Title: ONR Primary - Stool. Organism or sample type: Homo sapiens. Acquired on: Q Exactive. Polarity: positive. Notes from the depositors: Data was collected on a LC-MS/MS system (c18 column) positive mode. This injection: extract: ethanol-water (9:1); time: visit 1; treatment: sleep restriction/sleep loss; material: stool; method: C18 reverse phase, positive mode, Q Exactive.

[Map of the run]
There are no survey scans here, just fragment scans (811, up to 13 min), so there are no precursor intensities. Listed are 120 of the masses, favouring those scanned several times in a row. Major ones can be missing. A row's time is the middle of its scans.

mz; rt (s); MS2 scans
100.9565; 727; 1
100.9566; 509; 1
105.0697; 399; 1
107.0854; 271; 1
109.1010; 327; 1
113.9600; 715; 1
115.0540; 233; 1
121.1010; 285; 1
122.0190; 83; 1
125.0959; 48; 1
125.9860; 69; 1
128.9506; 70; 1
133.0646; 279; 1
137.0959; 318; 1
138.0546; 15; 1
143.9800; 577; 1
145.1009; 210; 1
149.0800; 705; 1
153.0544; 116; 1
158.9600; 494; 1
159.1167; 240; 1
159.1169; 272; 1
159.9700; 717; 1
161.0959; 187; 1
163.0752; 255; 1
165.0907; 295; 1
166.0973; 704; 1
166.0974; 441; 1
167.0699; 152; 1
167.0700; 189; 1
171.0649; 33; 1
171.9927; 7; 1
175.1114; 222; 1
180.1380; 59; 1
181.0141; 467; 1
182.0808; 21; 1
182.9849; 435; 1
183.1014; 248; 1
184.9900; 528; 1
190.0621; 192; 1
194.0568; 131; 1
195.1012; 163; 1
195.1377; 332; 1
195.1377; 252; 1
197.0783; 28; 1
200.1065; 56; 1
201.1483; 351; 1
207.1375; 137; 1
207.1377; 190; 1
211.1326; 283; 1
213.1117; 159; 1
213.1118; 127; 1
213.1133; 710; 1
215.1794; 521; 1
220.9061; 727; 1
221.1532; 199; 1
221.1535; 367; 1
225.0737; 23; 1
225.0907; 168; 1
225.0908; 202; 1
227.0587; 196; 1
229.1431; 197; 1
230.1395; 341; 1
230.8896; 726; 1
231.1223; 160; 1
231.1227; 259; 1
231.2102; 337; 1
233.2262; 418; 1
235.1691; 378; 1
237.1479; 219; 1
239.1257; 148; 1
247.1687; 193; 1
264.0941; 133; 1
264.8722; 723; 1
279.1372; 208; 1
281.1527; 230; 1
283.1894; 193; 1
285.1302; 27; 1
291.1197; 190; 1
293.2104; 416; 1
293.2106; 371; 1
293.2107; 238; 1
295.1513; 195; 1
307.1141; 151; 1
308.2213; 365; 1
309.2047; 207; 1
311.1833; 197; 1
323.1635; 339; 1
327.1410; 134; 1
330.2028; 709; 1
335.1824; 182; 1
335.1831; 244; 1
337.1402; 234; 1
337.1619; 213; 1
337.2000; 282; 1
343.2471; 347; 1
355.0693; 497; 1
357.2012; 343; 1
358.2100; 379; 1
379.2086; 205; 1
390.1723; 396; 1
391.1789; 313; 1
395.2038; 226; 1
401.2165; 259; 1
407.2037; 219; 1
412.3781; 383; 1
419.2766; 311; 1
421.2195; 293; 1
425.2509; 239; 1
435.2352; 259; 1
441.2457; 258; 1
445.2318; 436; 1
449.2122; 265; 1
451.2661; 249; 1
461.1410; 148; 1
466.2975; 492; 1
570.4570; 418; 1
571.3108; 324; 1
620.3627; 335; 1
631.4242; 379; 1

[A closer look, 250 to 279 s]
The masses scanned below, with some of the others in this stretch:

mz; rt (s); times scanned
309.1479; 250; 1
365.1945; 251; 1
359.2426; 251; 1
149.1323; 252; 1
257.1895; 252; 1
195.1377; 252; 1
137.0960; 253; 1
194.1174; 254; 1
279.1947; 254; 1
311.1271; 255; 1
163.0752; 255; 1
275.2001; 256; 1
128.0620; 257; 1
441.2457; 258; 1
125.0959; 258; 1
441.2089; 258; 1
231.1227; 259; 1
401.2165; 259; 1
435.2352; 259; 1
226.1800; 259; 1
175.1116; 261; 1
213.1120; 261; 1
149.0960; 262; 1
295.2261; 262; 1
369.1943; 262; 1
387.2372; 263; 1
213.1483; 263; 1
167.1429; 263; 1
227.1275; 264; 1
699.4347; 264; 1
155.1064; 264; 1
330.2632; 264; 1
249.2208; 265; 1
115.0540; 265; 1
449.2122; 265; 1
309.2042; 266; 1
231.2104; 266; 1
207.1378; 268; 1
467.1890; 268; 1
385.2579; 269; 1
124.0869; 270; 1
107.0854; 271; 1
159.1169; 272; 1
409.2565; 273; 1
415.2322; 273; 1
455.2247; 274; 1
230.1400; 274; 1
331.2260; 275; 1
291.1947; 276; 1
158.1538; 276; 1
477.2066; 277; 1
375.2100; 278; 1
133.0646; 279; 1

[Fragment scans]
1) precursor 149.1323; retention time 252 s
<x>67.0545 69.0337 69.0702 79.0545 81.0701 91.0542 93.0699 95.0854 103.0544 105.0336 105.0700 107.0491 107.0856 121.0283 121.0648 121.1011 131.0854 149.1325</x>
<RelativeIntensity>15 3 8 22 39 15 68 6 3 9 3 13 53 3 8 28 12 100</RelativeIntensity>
Ion formula C11H17+; adduct and structure open.
Peaks: m/z 149.1325 precursor; m/z 121.1011 C9H13+; m/z 107.0856 C8H11+; m/z 105.0700 C8H9+; m/z 95.0854 C7H11+; m/z 93.0699 C7H9+; m/z 91.0542 C7H7+; m/z 81.0701 C6H9+; m/z 79.0545 C6H7+; m/z 69.0702 C5H9+; m/z 67.0545 C5H7+

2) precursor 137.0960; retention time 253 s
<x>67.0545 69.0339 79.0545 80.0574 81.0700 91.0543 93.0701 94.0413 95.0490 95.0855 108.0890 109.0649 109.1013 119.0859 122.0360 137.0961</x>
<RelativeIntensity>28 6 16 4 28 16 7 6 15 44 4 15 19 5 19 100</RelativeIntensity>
Ion formula C9H13O+; adduct and structure open.
Peaks: m/z 137.0961 precursor; m/z 119.0859 C9H11+; m/z 109.1013 C8H13+; m/z 109.0649 C7H9O+; m/z 95.0855 C7H11+; m/z 95.0490 C6H7O+; m/z 94.0413 C6H6O+•; m/z 93.0701 C7H9+; m/z 91.0543 C7H7+; m/z 81.0700 C6H9+; m/z 79.0545 C6H7+; m/z 69.0339 C4H5O+; m/z 67.0545 C5H7+

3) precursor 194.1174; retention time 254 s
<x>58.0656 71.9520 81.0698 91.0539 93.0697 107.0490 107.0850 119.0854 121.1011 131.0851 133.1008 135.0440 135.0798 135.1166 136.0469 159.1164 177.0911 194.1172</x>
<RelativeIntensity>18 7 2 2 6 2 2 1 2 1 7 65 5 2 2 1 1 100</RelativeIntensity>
Ion formula C11H16NO2+; adduct and structure open.
Peaks: m/z 194.1172 precursor; m/z 135.0798 C9H11O+; m/z 135.0440 C8H7O2+; m/z 133.1008 C10H13+; m/z 93.0697 C7H9+; m/z 58.0656 C3H8N+

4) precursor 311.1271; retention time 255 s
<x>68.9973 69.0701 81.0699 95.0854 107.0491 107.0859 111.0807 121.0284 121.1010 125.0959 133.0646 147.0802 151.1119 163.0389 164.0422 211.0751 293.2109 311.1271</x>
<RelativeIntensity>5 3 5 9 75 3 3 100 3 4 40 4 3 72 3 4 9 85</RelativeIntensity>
Ion C19H19O4+, likely [M+H]+ of C19H18O4; structure open.
Chance of each structure for C19H18O4 [M+H]+: O=C1C=C(c2ccc(O)cc2)OC(CCc2ccc(O)cc2)C1: 9%; 5-hydroxy-1,7-bis(4-hydroxyphenyl)hepta-4,6-dien-3-one, O=C(C=C(O)C=Cc1ccc(O)cc1)CCc1ccc(O)cc1: 4%; something else: 87%
Peaks: m/z 311.1271 precursor; m/z 163.0389 C9H7O3+; m/z 133.0646 C9H9O+; m/z 125.0959 C8H13O+; m/z 121.0284 C7H5O2+; m/z 107.0491 C7H7O+; m/z 95.0854 C7H11+; m/z 81.0699 C6H9+; m/z 68.9973 C3HO2+

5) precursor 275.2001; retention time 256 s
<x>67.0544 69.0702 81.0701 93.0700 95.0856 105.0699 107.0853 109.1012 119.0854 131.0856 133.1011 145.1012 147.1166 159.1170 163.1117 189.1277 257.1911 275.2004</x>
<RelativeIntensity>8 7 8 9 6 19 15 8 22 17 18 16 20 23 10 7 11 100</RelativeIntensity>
Ion formula C18H27O2+; adduct and structure open. Class: Fatty Acyls.
Peaks: m/z 275.2004 precursor; m/z 189.1277 C13H17O+; m/z 163.1117 C11H15O+; m/z 159.1170 C12H15+; m/z 147.1166 C11H15+; m/z 145.1012 C11H13+; m/z 133.1011 C10H13+; m/z 131.0856 C10H11+; m/z 119.0854 C9H11+; m/z 109.1012 C8H13+; m/z 107.0853 C8H11+; m/z 105.0699 C8H9+; m/z 95.0856 C7H11+; m/z 93.0700 C7H9+; m/z 81.0701 C6H9+; m/z 69.0702 C5H9+; m/z 67.0544 C5H7+

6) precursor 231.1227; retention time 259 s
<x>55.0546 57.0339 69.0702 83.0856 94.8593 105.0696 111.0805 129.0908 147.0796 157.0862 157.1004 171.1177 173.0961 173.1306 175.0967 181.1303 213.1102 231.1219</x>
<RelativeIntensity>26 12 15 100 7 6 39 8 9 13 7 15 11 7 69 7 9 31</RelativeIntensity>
Ion formula C11H19O5+; adduct and structure open.
Chance of each structure for C11H18O5 [M+H]+: 8-(oxiran-2-ylmethoxy)-8-oxooctanoic acid, O=C(O)CCCCCCC(=O)OCC1CO1: 24%; O=C1CCCCCCC(=O)OC(CO)CO1 (in silico): 3%; something else: 73%
Peaks: m/z 231.1219 precursor; m/z 175.0967 C8H15O4+; m/z 157.0862 C8H13O3+; m/z 147.0796 C10H11O+; m/z 129.0908 C7H13O2+; m/z 111.0805 C7H11O+; m/z 105.0696 C8H9+; m/z 83.0856 C6H11+; m/z 69.0702 C5H9+; m/z 57.0339 C3H5O+; m/z 55.0546 C4H7+

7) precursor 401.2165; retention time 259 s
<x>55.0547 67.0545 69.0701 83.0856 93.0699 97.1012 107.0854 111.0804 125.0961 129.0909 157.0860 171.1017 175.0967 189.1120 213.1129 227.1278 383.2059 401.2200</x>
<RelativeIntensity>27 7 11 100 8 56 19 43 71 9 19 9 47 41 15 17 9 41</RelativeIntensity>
Ion formula probably C20H33O8+.
Peaks: m/z 401.2200 precursor; m/z 383.2059 C20H31O7+; m/z 227.1278 C12H19O4+; m/z 213.1129 C11H17O4+; m/z 189.1120 C9H17O4+; m/z 175.0967 C8H15O4+; m/z 171.1017 C9H15O3+; m/z 157.0860 C8H13O3+; m/z 129.0909 C7H13O2+; m/z 125.0961 C8H13O+; m/z 111.0804 C7H11O+; m/z 107.0854 C8H11+; m/z 97.1012 C7H13+; m/z 93.0699 C7H9+; m/z 83.0856 C6H11+; m/z 69.0701 C5H9+; m/z 67.0545 C5H7+; m/z 55.0547 C4H7+

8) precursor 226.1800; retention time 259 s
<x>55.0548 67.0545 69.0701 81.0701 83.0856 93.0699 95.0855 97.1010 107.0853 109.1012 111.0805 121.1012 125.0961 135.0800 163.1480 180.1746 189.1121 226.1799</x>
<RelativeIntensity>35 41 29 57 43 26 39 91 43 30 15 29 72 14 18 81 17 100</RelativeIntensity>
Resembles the [M+H-H2O]+ spectrum of FA 13:1;O2 (m/z 227.1642); the precursor differs by +HN -O. Ion formula C13H24NO2+. Probably O replaced by NH (such as acid to amide); the site is not known. The link is tentative.
Peaks: m/z 226.1799 precursor; m/z 180.1746 C12H22N+; m/z 163.1480 C12H19+; m/z 125.0961 C8H13O+; m/z 121.1012 C9H13+; m/z 111.0805 C7H11O+; m/z 109.1012 C8H13+; m/z 107.0853 C8H11+; m/z 97.1010 C7H13+; m/z 95.0855 C7H11+; m/z 93.0699 C7H9+; m/z 83.0856 C6H11+; m/z 81.0701 C6H9+; m/z 69.0701 C5H9+; m/z 67.0545 C5H7+; m/z 55.0548 C4H7+

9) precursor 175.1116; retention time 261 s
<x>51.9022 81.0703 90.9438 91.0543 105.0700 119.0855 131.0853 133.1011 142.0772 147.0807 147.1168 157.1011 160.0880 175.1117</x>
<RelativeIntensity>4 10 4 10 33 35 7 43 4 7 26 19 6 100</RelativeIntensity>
Ion formula C12H15O+; adduct and structure open.
Peaks: m/z 175.1117 precursor; m/z 160.0880 C11H12O+•; m/z 157.1011 C12H13+; m/z 147.1168 C11H15+; m/z 147.0807 C10H11O+; m/z 142.0772 C11H10+•; m/z 133.1011 C10H13+; m/z 131.0853 C10H11+; m/z 119.0855 C9H11+; m/z 105.0700 C8H9+; m/z 91.0543 C7H7+; m/z 81.0703 C6H9+

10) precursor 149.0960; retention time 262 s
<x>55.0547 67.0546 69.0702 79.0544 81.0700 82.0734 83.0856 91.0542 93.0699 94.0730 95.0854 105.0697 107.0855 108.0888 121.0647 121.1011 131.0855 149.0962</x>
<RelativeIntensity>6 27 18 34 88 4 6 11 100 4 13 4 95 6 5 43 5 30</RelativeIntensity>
Ion formula probably C10H13O+. This scan alone may not settle the call.
Peaks: m/z 149.0962 precursor; m/z 131.0855 C10H11+; m/z 121.1011 C9H13+; m/z 121.0647 C8H9O+; m/z 107.0855 C8H11+; m/z 105.0697 C8H9+; m/z 95.0854 C7H11+; m/z 93.0699 C7H9+; m/z 91.0542 C7H7+; m/z 83.0856 C6H11+; m/z 81.0700 C6H9+; m/z 79.0544 C6H7+; m/z 69.0702 C5H9+; m/z 67.0546 C5H7+; m/z 55.0547 C4H7+

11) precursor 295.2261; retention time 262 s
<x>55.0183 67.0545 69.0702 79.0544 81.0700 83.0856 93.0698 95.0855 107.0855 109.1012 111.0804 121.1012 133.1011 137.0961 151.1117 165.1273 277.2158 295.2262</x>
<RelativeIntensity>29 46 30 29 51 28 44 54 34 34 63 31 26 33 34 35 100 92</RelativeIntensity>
Ion formula C18H31O3+; adduct and structure open.
Peaks: m/z 295.2262 precursor; m/z 277.2158 C18H29O2+; m/z 165.1273 C11H17O+; m/z 151.1117 C10H15O+; m/z 137.0961 C9H13O+; m/z 133.1011 C10H13+; m/z 121.1012 C9H13+; m/z 111.0804 C7H11O+; m/z 109.1012 C8H13+; m/z 107.0855 C8H11+; m/z 95.0855 C7H11+; m/z 93.0698 C7H9+; m/z 83.0856 C6H11+; m/z 81.0700 C6H9+; m/z 79.0544 C6H7+; m/z 69.0702 C5H9+; m/z 67.0545 C5H7+; m/z 55.0183 C3H3O+

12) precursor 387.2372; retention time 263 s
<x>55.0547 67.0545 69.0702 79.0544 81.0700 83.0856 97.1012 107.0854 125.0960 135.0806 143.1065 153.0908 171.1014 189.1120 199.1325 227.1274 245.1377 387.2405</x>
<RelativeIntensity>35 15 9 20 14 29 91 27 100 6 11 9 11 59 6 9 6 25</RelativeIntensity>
Ion formula C20H35O7+; adduct and structure open.
Peaks: m/z 387.2405 precursor; m/z 245.1377 C12H21O5+; m/z 227.1274 C12H19O4+; m/z 199.1325 C11H19O3+; m/z 189.1120 C9H17O4+; m/z 171.1014 C9H15O3+; m/z 153.0908 C9H13O2+; m/z 143.1065 C8H15O2+; m/z 135.0806 C9H11O+; m/z 125.0960 C8H13O+; m/z 107.0854 C8H11+; m/z 97.1012 C7H13+; m/z 83.0856 C6H11+; m/z 81.0700 C6H9+; m/z 79.0544 C6H7+; m/z 69.0702 C5H9+; m/z 67.0545 C5H7+; m/z 55.0547 C4H7+

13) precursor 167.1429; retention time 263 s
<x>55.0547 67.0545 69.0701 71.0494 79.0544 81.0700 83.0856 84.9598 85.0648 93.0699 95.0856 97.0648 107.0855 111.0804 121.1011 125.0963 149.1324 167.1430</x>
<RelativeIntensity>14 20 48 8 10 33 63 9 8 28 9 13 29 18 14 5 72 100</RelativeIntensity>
Ion formula C11H19O+; adduct and structure open.
Peaks: m/z 167.1430 precursor; m/z 149.1324 C11H17+; m/z 125.0963 C8H13O+; m/z 121.1011 C9H13+; m/z 111.0804 C7H11O+; m/z 107.0855 C8H11+; m/z 97.0648 C6H9O+; m/z 95.0856 C7H11+; m/z 93.0699 C7H9+; m/z 85.0648 C5H9O+; m/z 83.0856 C6H11+; m/z 81.0700 C6H9+; m/z 79.0544 C6H7+; m/z 71.0494 C4H7O+; m/z 69.0701 C5H9+; m/z 67.0545 C5H7+; m/z 55.0547 C4H7+

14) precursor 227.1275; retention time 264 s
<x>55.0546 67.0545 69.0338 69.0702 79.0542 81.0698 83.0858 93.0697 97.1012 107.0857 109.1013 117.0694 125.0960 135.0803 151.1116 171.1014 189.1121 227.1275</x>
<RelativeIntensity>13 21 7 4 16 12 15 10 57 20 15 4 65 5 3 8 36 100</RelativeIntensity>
Ion formula C12H19O4+; adduct and structure open.
Peaks: m/z 227.1275 precursor; m/z 189.1121 C9H17O4+; m/z 171.1014 C9H15O3+; m/z 151.1116 C10H15O+; m/z 135.0803 C9H11O+; m/z 125.0960 C8H13O+; m/z 117.0694 C9H9+; m/z 109.1013 C8H13+; m/z 107.0857 C8H11+; m/z 97.1012 C7H13+; m/z 93.0697 C7H9+; m/z 83.0858 C6H11+; m/z 81.0698 C6H9+; m/z 79.0542 C6H7+; m/z 69.0702 C5H9+; m/z 69.0338 C4H5O+; m/z 67.0545 C5H7+; m/z 55.0546 C4H7+

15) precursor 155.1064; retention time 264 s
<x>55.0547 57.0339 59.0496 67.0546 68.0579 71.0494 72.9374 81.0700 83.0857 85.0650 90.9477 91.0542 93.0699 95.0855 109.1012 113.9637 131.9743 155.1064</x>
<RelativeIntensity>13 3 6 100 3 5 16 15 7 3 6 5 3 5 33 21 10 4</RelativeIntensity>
Ion formula C9H15O2+; adduct and structure open.
Peaks: m/z 155.1064 precursor; m/z 109.1012 C8H13+; m/z 95.0855 C7H11+; m/z 91.0542 C7H7+; m/z 83.0857 C6H11+; m/z 81.0700 C6H9+; m/z 71.0494 C4H7O+; m/z 67.0546 C5H7+; m/z 59.0496 C3H7O+; m/z 55.0547 C4H7+

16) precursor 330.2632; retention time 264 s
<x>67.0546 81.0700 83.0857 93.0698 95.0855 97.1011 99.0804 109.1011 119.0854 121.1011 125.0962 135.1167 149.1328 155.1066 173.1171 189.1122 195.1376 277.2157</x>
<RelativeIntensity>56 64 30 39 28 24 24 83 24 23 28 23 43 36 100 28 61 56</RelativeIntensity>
Ion formula C18H36NO4+; adduct and structure open.
Peaks: m/z 277.2157 C18H29O2+; m/z 189.1122 C9H17O4+; m/z 173.1171 C9H17O3+; m/z 155.1066 C9H15O2+; m/z 149.1328 C11H17+; m/z 135.1167 C10H15+; m/z 125.0962 C8H13O+; m/z 121.1011 C9H13+; m/z 119.0854 C9H11+; m/z 109.1011 C8H13+; m/z 99.0804 C6H11O+; m/z 97.1011 C7H13+; m/z 95.0855 C7H11+; m/z 93.0698 C7H9+; m/z 83.0857 C6H11+; m/z 81.0700 C6H9+; m/z 67.0546 C5H7+

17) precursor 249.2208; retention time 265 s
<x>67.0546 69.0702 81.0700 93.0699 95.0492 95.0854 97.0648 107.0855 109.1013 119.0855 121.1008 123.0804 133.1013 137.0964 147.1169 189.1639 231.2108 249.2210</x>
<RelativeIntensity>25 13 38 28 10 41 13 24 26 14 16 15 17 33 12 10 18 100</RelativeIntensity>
Ion formula C17H29O+; adduct and structure open.
Peaks: m/z 249.2210 precursor; m/z 231.2108 C17H27+; m/z 189.1639 C14H21+; m/z 147.1169 C11H15+; m/z 137.0964 C9H13O+; m/z 133.1013 C10H13+; m/z 123.0804 C8H11O+; m/z 121.1008 C9H13+; m/z 119.0855 C9H11+; m/z 109.1013 C8H13+; m/z 107.0855 C8H11+; m/z 97.0648 C6H9O+; m/z 95.0854 C7H11+; m/z 95.0492 C6H7O+; m/z 93.0699 C7H9+; m/z 81.0700 C6H9+; m/z 69.0702 C5H9+; m/z 67.0546 C5H7+

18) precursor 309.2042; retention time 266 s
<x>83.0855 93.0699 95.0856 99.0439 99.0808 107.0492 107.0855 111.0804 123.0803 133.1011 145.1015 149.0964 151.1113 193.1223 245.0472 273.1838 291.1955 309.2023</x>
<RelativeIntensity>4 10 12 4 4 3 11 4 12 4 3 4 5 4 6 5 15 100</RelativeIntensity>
Neutral losses: 2 H2O to 273.1838. By mass alone: 151.1113 C10H15O+, 133.1011 C10H13+, 123.0803 C8H11O+, 111.0804 C7H11O+, 107.0855 C8H11+, 107.0492 C7H7O+, 99.0808 C6H11O+, 99.0439 C5H7O2+, 95.0856 C7H11+, 93.0699 C7H9+, 83.0855 C6H11+. Formula: undetermined. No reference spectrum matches. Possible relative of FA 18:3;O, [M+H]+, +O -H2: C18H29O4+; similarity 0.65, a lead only.

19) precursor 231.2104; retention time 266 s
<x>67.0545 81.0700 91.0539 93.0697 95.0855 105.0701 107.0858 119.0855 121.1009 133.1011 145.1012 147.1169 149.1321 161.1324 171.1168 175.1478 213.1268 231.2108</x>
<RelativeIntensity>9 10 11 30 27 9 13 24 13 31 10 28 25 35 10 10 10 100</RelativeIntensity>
Ion formula C17H27+; adduct and structure open.
Peaks: m/z 231.2108 precursor; m/z 175.1478 C13H19+; m/z 161.1324 C12H17+; m/z 149.1321 C11H17+; m/z 147.1169 C11H15+; m/z 145.1012 C11H13+; m/z 133.1011 C10H13+; m/z 121.1009 C9H13+; m/z 119.0855 C9H11+; m/z 107.0858 C8H11+; m/z 105.0701 C8H9+; m/z 95.0855 C7H11+; m/z 93.0697 C7H9+; m/z 91.0539 C7H7+; m/z 81.0700 C6H9+; m/z 67.0545 C5H7+

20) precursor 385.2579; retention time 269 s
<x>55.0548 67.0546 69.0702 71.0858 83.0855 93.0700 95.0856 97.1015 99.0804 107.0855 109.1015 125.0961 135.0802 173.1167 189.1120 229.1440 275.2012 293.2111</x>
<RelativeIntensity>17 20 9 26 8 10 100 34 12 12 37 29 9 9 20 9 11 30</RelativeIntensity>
Ion formula probably C21H37O6+.
Peaks: m/z 293.2111 C18H29O3+; m/z 275.2012 C18H27O2+; m/z 229.1440 C12H21O4+; m/z 189.1120 C9H17O4+; m/z 173.1167 C9H17O3+; m/z 135.0802 C9H11O+; m/z 125.0961 C8H13O+; m/z 109.1015 C8H13+; m/z 107.0855 C8H11+; m/z 99.0804 C6H11O+; m/z 97.1015 C7H13+; m/z 95.0856 C7H11+; m/z 93.0700 C7H9+; m/z 83.0855 C6H11+; m/z 71.0858 C5H11+; m/z 69.0702 C5H9+; m/z 67.0546 C5H7+; m/z 55.0548 C4H7+

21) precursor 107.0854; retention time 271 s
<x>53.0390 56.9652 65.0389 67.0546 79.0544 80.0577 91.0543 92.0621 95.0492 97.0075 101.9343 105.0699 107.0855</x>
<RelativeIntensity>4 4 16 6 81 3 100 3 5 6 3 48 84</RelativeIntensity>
Ion formula C8H11+; adduct and structure open.
Peaks: m/z 107.0855 precursor; m/z 91.0543 C7H7+; m/z 79.0544 C6H7+; m/z 67.0546 C5H7+; m/z 65.0389 C5H5+

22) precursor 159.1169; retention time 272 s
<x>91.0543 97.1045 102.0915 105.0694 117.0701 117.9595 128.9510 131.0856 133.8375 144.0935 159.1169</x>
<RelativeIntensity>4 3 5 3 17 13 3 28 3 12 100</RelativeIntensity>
Ion formula C12H15+; adduct and structure open.
Peaks: m/z 159.1169 precursor; m/z 144.0935 C11H12+•; m/z 131.0856 C10H11+; m/z 117.0701 C9H9+; m/z 105.0694 C8H9+; m/z 91.0543 C7H7+

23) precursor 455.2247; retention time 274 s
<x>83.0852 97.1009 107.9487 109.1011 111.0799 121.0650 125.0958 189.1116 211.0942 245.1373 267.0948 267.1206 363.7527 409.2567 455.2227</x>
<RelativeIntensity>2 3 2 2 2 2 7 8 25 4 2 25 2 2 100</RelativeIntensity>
Ion formula probably C21H36NaO9+.
Peaks: m/z 455.2227 precursor; m/z 267.1206 C12H20NaO5+; m/z 245.1373 C12H21O5+; m/z 211.0942 C9H16NaO4+; m/z 189.1116 C9H17O4+; m/z 125.0958 C8H13O+; m/z 121.0650 C8H9O+; m/z 111.0799 C7H11O+; m/z 109.1011 C8H13+; m/z 97.1009 C7H13+; m/z 83.0852 C6H11+

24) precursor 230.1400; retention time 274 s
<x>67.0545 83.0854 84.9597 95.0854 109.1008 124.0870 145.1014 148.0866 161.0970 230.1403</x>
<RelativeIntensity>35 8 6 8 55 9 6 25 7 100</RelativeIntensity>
Ion C12H16N5+, likely [M+H]+ of C12H15N5; structure open.
Chance of each structure for C12H15N5 [M+H]+: Cc1cc(Nc2cc(C)nc(C)n2)nc(C)n1: 18%; Cc1cc(Nc2nc(C)cc(C)n2)nc(C)n1 (in silico): 4%; something else: 78%
Peaks: m/z 230.1403 precursor; m/z 148.0866 C8H10N3+; m/z 124.0870 C6H10N3+; m/z 109.1008 C8H13+; m/z 95.0854 C7H11+; m/z 83.0854 C6H11+; m/z 67.0545 C5H7+

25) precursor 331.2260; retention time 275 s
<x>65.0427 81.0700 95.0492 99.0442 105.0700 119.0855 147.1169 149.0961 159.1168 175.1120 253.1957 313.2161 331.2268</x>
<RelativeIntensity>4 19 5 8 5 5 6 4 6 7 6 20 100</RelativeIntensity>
Ion formula C21H31O3+; adduct and structure open. Class: Steroids and steroid derivatives.
Peaks: m/z 331.2268 precursor; m/z 313.2161 C21H29O2+; m/z 253.1957 C19H25+; m/z 175.1120 C12H15O+; m/z 159.1168 C12H15+; m/z 149.0961 C10H13O+; m/z 147.1169 C11H15+; m/z 119.0855 C9H11+; m/z 105.0700 C8H9+; m/z 99.0442 C5H7O2+; m/z 95.0492 C6H7O+; m/z 81.0700 C6H9+

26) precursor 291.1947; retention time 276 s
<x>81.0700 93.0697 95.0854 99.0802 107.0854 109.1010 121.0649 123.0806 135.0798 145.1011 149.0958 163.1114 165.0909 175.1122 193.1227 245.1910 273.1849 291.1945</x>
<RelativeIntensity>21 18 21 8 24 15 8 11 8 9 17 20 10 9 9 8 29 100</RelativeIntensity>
Level 3: related to FA 18:4, with +O -H2 (+13.9793 Da). Formula C18H26O3, [M+H]+. The formula is firmer than the structure.
Peaks: m/z 291.1945 precursor; m/z 273.1849 C18H25O2+; m/z 193.1227 C12H17O2+; m/z 175.1122 C12H15O+; m/z 165.0909 C10H13O2+; m/z 163.1114 C11H15O+; m/z 149.0958 C10H13O+; m/z 145.1011 C11H13+; m/z 135.0798 C9H11O+; m/z 123.0806 C8H11O+; m/z 121.0649 C8H9O+; m/z 109.1010 C8H13+; m/z 107.0854 C8H11+; m/z 99.0802 C6H11O+; m/z 95.0854 C7H11+; m/z 93.0697 C7H9+; m/z 81.0700 C6H9+

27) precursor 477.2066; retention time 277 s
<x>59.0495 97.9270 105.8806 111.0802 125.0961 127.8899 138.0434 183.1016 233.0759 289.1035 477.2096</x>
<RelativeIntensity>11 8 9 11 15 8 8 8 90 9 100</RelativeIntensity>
Tentative formulas, best first: C20H33N2O11+, score 0.50. If C20H33N2O11+: assigned ions: 289.1035 C11H17N2O7+, 233.0759 C8H13N2O6+, 183.1016 C10H15O3+, 125.0961 C8H13O+, 111.0802 C7H11O+, 59.0495 C3H7O+. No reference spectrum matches.

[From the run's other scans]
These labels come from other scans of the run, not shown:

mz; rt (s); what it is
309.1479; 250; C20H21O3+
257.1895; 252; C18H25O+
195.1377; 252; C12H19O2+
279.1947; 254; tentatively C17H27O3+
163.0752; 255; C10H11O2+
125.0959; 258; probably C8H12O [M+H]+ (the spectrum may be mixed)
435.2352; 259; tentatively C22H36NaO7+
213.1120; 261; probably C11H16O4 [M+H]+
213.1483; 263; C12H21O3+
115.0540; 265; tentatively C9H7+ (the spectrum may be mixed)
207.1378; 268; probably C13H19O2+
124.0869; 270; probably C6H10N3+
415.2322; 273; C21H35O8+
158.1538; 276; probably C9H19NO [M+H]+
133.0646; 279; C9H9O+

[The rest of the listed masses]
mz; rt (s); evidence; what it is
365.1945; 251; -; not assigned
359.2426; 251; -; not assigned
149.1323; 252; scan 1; C11H17+
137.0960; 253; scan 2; C9H13O+
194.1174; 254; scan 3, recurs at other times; C11H16NO2+ (perhaps background, or a peak's tail)
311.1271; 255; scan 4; probably C19H18O4 [M+H]+
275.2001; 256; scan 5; C18H27O2+
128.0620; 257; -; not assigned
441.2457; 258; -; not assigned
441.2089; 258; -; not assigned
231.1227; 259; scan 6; C11H19O5+
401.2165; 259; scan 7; tentatively C20H33O8+
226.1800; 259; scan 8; C13H24NO2+
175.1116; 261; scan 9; C12H15O+
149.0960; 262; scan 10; tentatively C10H13O+
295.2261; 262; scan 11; C18H31O3+
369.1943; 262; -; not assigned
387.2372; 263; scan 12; C20H35O7+
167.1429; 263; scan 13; C11H19O+
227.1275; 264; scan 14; C12H19O4+
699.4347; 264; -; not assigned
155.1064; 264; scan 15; C9H15O2+
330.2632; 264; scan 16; C18H36NO4+
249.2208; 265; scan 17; C17H29O+
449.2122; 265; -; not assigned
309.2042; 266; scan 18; not assigned
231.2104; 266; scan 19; C17H27+
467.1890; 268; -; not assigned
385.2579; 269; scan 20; tentatively C21H37O6+
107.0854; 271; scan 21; C8H11+
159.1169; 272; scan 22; C12H15+
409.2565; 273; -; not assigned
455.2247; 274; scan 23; tentatively C21H36NaO9+
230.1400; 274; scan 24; probably C12H15N5 [M+H]+
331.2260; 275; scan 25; C21H31O3+
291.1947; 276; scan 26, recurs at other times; probably C18H26O3 [M+H]+ (perhaps background, or a peak's tail)
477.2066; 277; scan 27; not assigned
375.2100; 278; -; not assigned